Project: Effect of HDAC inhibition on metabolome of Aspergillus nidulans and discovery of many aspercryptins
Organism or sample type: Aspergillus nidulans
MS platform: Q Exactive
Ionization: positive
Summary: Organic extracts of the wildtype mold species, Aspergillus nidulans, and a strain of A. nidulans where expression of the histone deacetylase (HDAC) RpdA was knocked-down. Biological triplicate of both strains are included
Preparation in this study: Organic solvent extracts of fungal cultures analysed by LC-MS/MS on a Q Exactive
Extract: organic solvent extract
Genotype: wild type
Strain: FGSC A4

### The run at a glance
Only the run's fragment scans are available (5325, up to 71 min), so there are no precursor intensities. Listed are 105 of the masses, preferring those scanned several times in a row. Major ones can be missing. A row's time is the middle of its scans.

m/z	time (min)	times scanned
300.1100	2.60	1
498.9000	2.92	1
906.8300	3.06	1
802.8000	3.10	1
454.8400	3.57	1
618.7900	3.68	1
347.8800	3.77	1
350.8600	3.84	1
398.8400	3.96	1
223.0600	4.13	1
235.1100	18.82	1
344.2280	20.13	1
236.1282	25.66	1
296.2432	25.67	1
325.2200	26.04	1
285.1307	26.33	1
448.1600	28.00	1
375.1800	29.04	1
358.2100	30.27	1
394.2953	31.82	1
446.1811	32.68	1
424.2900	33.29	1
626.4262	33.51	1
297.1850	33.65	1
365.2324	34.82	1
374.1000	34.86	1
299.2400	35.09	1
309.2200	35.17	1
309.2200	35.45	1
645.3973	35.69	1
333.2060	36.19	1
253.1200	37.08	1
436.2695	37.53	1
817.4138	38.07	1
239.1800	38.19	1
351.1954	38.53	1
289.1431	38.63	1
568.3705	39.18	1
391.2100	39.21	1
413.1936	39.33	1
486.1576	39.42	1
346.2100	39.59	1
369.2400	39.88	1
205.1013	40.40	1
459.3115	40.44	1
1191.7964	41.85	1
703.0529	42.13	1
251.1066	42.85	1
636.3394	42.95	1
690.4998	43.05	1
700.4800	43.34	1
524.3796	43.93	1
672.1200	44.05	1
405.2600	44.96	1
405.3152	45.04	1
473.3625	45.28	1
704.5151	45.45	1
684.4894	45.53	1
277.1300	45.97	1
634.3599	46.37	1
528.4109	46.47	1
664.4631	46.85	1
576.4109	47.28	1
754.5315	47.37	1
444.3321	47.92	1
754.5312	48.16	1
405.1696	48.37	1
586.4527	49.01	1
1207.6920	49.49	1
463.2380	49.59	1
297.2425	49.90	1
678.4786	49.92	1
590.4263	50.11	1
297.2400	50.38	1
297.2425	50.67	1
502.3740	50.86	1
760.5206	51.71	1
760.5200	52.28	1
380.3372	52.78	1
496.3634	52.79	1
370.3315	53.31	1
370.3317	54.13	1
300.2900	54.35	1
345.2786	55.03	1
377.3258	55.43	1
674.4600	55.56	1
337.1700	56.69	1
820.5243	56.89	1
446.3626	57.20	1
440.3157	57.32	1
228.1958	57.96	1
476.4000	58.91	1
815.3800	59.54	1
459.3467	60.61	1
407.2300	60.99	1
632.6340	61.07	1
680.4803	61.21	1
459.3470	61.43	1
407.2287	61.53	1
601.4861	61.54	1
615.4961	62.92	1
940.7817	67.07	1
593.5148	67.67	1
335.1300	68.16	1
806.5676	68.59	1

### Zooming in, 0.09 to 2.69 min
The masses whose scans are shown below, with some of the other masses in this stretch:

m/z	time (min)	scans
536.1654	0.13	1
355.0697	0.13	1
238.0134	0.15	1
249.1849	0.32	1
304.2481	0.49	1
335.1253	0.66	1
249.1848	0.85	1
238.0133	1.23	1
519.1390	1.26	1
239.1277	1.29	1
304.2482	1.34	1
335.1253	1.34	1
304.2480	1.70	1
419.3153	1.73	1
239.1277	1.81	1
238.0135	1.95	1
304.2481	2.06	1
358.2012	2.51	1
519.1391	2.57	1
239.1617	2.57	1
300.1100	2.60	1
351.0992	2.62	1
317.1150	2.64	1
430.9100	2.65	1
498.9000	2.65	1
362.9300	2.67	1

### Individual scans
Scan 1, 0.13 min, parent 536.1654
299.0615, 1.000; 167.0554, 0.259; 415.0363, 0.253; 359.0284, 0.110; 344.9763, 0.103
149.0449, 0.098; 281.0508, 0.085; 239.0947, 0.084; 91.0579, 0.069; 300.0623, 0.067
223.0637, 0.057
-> Reads as siloxane background ion. (p = 0.95)

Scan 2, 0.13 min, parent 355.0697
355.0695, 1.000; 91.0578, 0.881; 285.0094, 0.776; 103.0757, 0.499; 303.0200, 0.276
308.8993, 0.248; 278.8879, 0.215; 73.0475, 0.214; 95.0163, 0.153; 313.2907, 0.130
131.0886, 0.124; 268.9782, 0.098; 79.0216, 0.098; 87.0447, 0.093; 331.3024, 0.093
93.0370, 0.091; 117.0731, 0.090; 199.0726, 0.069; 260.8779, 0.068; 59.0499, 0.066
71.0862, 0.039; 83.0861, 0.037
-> By mass alone: 103.0757 C5H11O2+, 87.0447 C4H7O2+, 59.0499 C3H7O+. Formula: undetermined. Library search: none.

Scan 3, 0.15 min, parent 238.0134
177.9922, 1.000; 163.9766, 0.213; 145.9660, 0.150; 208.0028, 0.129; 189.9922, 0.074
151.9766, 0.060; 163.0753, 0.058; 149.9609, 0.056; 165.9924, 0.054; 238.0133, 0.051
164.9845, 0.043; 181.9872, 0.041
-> Reads as inorganic or metal-containing ion. (p = 0.80)

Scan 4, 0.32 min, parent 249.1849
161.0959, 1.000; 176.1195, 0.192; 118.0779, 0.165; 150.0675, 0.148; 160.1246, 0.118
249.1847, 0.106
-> The ion is C16H25O2+. (p = 0.98).
Annotated peaks: 249.1847 C16H25O2+ (precursor) | 176.1195 C12H16O+• | 161.0959 C11H13O+ (C5H12O lost) | 160.1246 C12H16+• | 150.0675 C9H10O2+• | 118.0779 C9H10+•

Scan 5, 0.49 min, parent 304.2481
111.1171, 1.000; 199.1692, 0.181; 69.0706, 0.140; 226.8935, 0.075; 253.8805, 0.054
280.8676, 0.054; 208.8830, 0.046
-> Tentatively 2,2,4-Trimethyl-1,3-pentadienol diisobutyrate, CC(C)C(=O)OCC(C)(C)C(OC(=O)C(C)C)C(C)C or a related isomer (C16H30O4, [M+NH4]+). (p = 0.60).
Annotated peaks: 199.1692 C12H23O2+ | 111.1171 C8H15+ | 69.0706 C5H9+
Possible structures for C16H30O4 [M+NH4]+ (probability): 2,2,4-Trimethyl-1,3-pentadienol diisobutyrate, CC(C)C(=O)OCC(C)(C)C(OC(=O)C(C)C)C(C)C: 35% | (3-butanoyloxy-2,2,4-trimethylpentyl) butanoate, CCCC(=O)OCC(C)(C)C(OC(=O)CCC)C(C)C: 10% | 2,4,4-trimethylpentane-1,3-diyl bis(2-methylpropanoate), CC(C)C(=O)OCC(C)C(OC(=O)C(C)C)C(C)(C)C: 5% | none of these: 50%

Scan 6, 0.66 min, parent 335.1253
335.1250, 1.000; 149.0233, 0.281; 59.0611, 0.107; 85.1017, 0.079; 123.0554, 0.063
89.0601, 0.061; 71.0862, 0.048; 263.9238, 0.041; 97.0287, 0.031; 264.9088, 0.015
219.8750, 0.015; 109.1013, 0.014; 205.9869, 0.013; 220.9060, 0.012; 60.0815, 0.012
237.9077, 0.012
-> By mass alone: 123.0554 C6H7N2O+, 109.1013 C8H13+, 97.0287 C5H5O2+, 89.0601 C4H9O2+, 85.1017 C6H13+, 71.0862 C5H11+, 59.0611 C2H7N2+. Formula: undetermined. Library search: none.

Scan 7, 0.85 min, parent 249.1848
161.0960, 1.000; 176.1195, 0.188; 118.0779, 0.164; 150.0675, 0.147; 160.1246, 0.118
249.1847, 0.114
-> The ion is C16H25O2+. (p = 0.98).
Annotated peaks: 249.1847 C16H25O2+ (precursor) | 176.1195 C12H16O+• | 161.0960 C11H13O+ (C5H12O lost) | 160.1246 C12H16+• | 150.0675 C9H10O2+• | 118.0779 C9H10+•

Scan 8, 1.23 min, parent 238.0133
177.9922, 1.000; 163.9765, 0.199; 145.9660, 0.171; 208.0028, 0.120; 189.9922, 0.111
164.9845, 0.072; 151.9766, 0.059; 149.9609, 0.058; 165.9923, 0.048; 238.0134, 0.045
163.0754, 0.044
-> Reads as inorganic or metal-containing ion. (p = 0.80)

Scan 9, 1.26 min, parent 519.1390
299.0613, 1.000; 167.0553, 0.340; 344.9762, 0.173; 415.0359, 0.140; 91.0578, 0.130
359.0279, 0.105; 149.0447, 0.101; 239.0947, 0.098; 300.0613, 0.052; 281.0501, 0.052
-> Reads as siloxane background ion. (p = 0.95)

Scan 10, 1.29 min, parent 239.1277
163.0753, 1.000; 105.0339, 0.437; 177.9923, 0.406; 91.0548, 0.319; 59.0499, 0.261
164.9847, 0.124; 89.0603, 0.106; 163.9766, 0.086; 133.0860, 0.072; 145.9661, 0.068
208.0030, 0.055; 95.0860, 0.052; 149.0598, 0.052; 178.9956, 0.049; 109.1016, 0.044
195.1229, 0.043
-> Likely formula C13H18O4 ([M+H]+, ion C13H19O4+). (p = 0.98). Likely class: Benzene and substituted derivatives.
Annotated peaks: 163.0753 C10H11O2+ (C3H8O2 lost) | 149.0598 C9H9O2+ (C4H10O2 lost) | 133.0860 C6H13O3+ | 109.1016 C8H13+ | 105.0339 C7H5O+ | 95.0860 C7H11+ | 91.0548 C7H7+ | 89.0603 C4H9O2+ | 59.0499 C3H7O+

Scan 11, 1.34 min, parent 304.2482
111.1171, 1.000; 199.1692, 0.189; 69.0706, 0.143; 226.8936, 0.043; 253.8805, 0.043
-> Tentatively 2,2,4-Trimethyl-1,3-pentadienol diisobutyrate, CC(C)C(=O)OCC(C)(C)C(OC(=O)C(C)C)C(C)C or a related isomer (C16H30O4, [M+NH4]+). (p = 0.60). Likely class: Carboxylic acids and derivatives.
Annotated peaks: 199.1692 C12H23O2+ | 111.1171 C8H15+ | 69.0706 C5H9+
Possible structures for C16H30O4 [M+NH4]+ (probability): 2,2,4-Trimethyl-1,3-pentadienol diisobutyrate, CC(C)C(=O)OCC(C)(C)C(OC(=O)C(C)C)C(C)C: 35% | (3-butanoyloxy-2,2,4-trimethylpentyl) butanoate, CCCC(=O)OCC(C)(C)C(OC(=O)CCC)C(C)C: 10% | 2,4,4-trimethylpentane-1,3-diyl bis(2-methylpropanoate), CC(C)C(=O)OCC(C)C(OC(=O)C(C)C)C(C)(C)C: 5% | none of these: 50%

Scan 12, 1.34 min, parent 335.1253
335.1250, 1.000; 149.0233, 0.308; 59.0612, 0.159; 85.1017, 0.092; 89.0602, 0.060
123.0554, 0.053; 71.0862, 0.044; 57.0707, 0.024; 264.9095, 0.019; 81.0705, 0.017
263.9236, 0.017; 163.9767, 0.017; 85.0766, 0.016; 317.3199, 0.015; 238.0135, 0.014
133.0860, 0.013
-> By mass alone: 123.0554 C6H7N2O+, 89.0602 C4H9O2+, 85.1017 C6H13+, 85.0766 C4H9N2+, 81.0705 C6H9+, 71.0862 C5H11+. Formula: undetermined. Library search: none.

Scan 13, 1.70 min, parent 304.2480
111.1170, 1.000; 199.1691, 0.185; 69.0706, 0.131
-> Tentatively 2,2,4-Trimethyl-1,3-pentadienol diisobutyrate, CC(C)C(=O)OCC(C)(C)C(OC(=O)C(C)C)C(C)C or a related isomer (C16H30O4, [M+NH4]+). (p = 0.60).
Annotated peaks: 199.1691 C12H23O2+ | 111.1170 C8H15+ | 69.0706 C5H9+
Possible structures for C16H30O4 [M+NH4]+ (probability): 2,2,4-Trimethyl-1,3-pentadienol diisobutyrate, CC(C)C(=O)OCC(C)(C)C(OC(=O)C(C)C)C(C)C: 35% | (3-butanoyloxy-2,2,4-trimethylpentyl) butanoate, CCCC(=O)OCC(C)(C)C(OC(=O)CCC)C(C)C: 10% | 2,4,4-trimethylpentane-1,3-diyl bis(2-methylpropanoate), CC(C)C(=O)OCC(C)C(OC(=O)C(C)C)C(C)(C)C: 5% | none of these: 50%

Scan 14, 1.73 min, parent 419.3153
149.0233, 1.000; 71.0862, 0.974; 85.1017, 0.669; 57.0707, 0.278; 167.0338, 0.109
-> The ion is C26H43O4+. (p = 1.00). Likely class: Benzene and substituted derivatives.
Annotated peaks: 167.0338 C8H7O4+ | 149.0233 C8H5O3+ | 85.1017 C6H13+ | 71.0862 C5H11+ | 57.0707 C4H9+

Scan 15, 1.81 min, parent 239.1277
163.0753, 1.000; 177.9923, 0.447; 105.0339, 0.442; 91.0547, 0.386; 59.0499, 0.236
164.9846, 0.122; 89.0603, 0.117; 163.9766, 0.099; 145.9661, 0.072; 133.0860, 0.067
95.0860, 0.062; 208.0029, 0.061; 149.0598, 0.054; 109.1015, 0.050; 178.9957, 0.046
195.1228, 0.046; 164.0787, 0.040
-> Likely formula C13H18O4 ([M+H]+, ion C13H19O4+). (p = 0.98). Likely class: Benzene and substituted derivatives.
Annotated peaks: 163.0753 C10H11O2+ (C3H8O2 lost) | 149.0598 C9H9O2+ (C4H10O2 lost) | 133.0860 C6H13O3+ | 109.1015 C8H13+ | 105.0339 C7H5O+ | 95.0860 C7H11+ | 91.0547 C7H7+ | 89.0603 C4H9O2+ | 59.0499 C3H7O+

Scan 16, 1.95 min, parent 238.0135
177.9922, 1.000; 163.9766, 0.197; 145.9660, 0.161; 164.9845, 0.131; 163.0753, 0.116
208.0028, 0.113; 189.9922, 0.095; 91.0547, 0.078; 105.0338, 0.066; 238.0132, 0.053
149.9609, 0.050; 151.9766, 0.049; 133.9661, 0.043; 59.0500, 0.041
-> Likely iron adduct ion: FeC6H14O6+. (p = 0.81)

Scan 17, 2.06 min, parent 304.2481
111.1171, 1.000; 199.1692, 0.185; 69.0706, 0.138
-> The ion is C16H34NO4+. (p = 1.00). Likely class: Carboxylic acids and derivatives.
Annotated peaks: 199.1692 C12H23O2+ | 111.1171 C8H15+ | 69.0706 C5H9+

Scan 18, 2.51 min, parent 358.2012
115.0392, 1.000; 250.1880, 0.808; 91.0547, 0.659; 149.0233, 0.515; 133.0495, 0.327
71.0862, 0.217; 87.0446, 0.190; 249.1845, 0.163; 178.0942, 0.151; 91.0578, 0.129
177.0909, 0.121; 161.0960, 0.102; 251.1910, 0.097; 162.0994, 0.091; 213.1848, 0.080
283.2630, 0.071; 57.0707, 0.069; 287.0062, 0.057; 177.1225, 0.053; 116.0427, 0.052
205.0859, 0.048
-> Likely formula C21H24O4 ([M+NH4]+, ion C21H28NO4+). (p = 0.86).
Annotated peaks: 205.0859 C12H13O3+ | 177.0909 C11H13O2+ | 161.0960 C11H13O+ | 149.0233 C8H5O3+ | 133.0495 C5H9O4+ | 115.0392 C5H7O3+ | 91.0547 C7H7+ | 87.0446 C4H7O2+ | 71.0862 C5H11+ | 57.0707 C4H9+

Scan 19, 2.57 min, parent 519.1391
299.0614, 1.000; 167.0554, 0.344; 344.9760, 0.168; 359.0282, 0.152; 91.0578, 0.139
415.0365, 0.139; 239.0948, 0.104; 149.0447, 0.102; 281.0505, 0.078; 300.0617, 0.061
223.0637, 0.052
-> Reads as siloxane background ion. (p = 0.95)

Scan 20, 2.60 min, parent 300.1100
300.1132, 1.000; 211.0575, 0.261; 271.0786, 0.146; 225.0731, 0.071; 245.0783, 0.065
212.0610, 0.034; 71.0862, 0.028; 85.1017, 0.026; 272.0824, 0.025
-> By mass alone: 85.1017 C6H13+, 71.0862 C5H11+. Formula: undetermined. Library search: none.

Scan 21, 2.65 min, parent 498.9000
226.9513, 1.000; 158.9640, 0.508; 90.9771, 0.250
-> Reads as salt cluster ion. (p = 0.80)

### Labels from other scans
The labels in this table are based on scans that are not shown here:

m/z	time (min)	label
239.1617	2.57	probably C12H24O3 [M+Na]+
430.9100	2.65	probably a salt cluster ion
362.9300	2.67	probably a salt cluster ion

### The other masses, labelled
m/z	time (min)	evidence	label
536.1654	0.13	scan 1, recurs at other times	probably a siloxane background ion (perhaps background, or a peak's tail)
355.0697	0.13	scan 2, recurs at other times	not assigned (perhaps background, or a peak's tail)
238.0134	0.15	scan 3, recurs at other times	probably an inorganic or metal-containing ion (perhaps background, or a peak's tail)
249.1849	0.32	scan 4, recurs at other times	C16H25O2+ (perhaps background, or a peak's tail)
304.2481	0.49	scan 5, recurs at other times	tentatively 2,2,4-Trimethyl-1,3-pentadienol diisobutyrate or an isomer, C16H30O4 [M+NH4]+, usually a lab contaminant (perhaps background, or a peak's tail)
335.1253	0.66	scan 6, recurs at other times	not assigned (perhaps background, or a peak's tail)
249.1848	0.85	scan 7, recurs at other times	C16H25O2+ (perhaps background, or a peak's tail)
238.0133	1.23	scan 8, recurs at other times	probably an inorganic or metal-containing ion (perhaps background, or a peak's tail)
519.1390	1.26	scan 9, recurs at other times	probably a siloxane background ion (perhaps background, or a peak's tail)
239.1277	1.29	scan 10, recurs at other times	probably C13H18O4 [M+H]+ (perhaps background, or a peak's tail)
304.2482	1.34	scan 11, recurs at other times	tentatively 2,2,4-Trimethyl-1,3-pentadienol diisobutyrate or an isomer, C16H30O4 [M+NH4]+, usually a lab contaminant (perhaps background, or a peak's tail)
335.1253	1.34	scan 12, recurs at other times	not assigned (perhaps background, or a peak's tail)
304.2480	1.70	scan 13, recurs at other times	tentatively 2,2,4-Trimethyl-1,3-pentadienol diisobutyrate or an isomer, C16H30O4 [M+NH4]+, usually a lab contaminant (perhaps background, or a peak's tail)
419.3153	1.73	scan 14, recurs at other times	C26H43O4+ (perhaps background, or a peak's tail)
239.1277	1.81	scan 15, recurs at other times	probably C13H18O4 [M+H]+ (perhaps background, or a peak's tail)
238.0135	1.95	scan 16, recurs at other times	probably an iron adduct ion (perhaps background, or a peak's tail)
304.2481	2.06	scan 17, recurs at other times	C16H34NO4+ (perhaps background, or a peak's tail)
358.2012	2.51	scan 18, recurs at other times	probably C21H24O4 [M+NH4]+ (perhaps background, or a peak's tail)
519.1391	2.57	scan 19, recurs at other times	probably a siloxane background ion (perhaps background, or a peak's tail)
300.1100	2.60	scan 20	not assigned
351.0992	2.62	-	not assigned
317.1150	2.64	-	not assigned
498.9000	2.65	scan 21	probably a salt cluster ion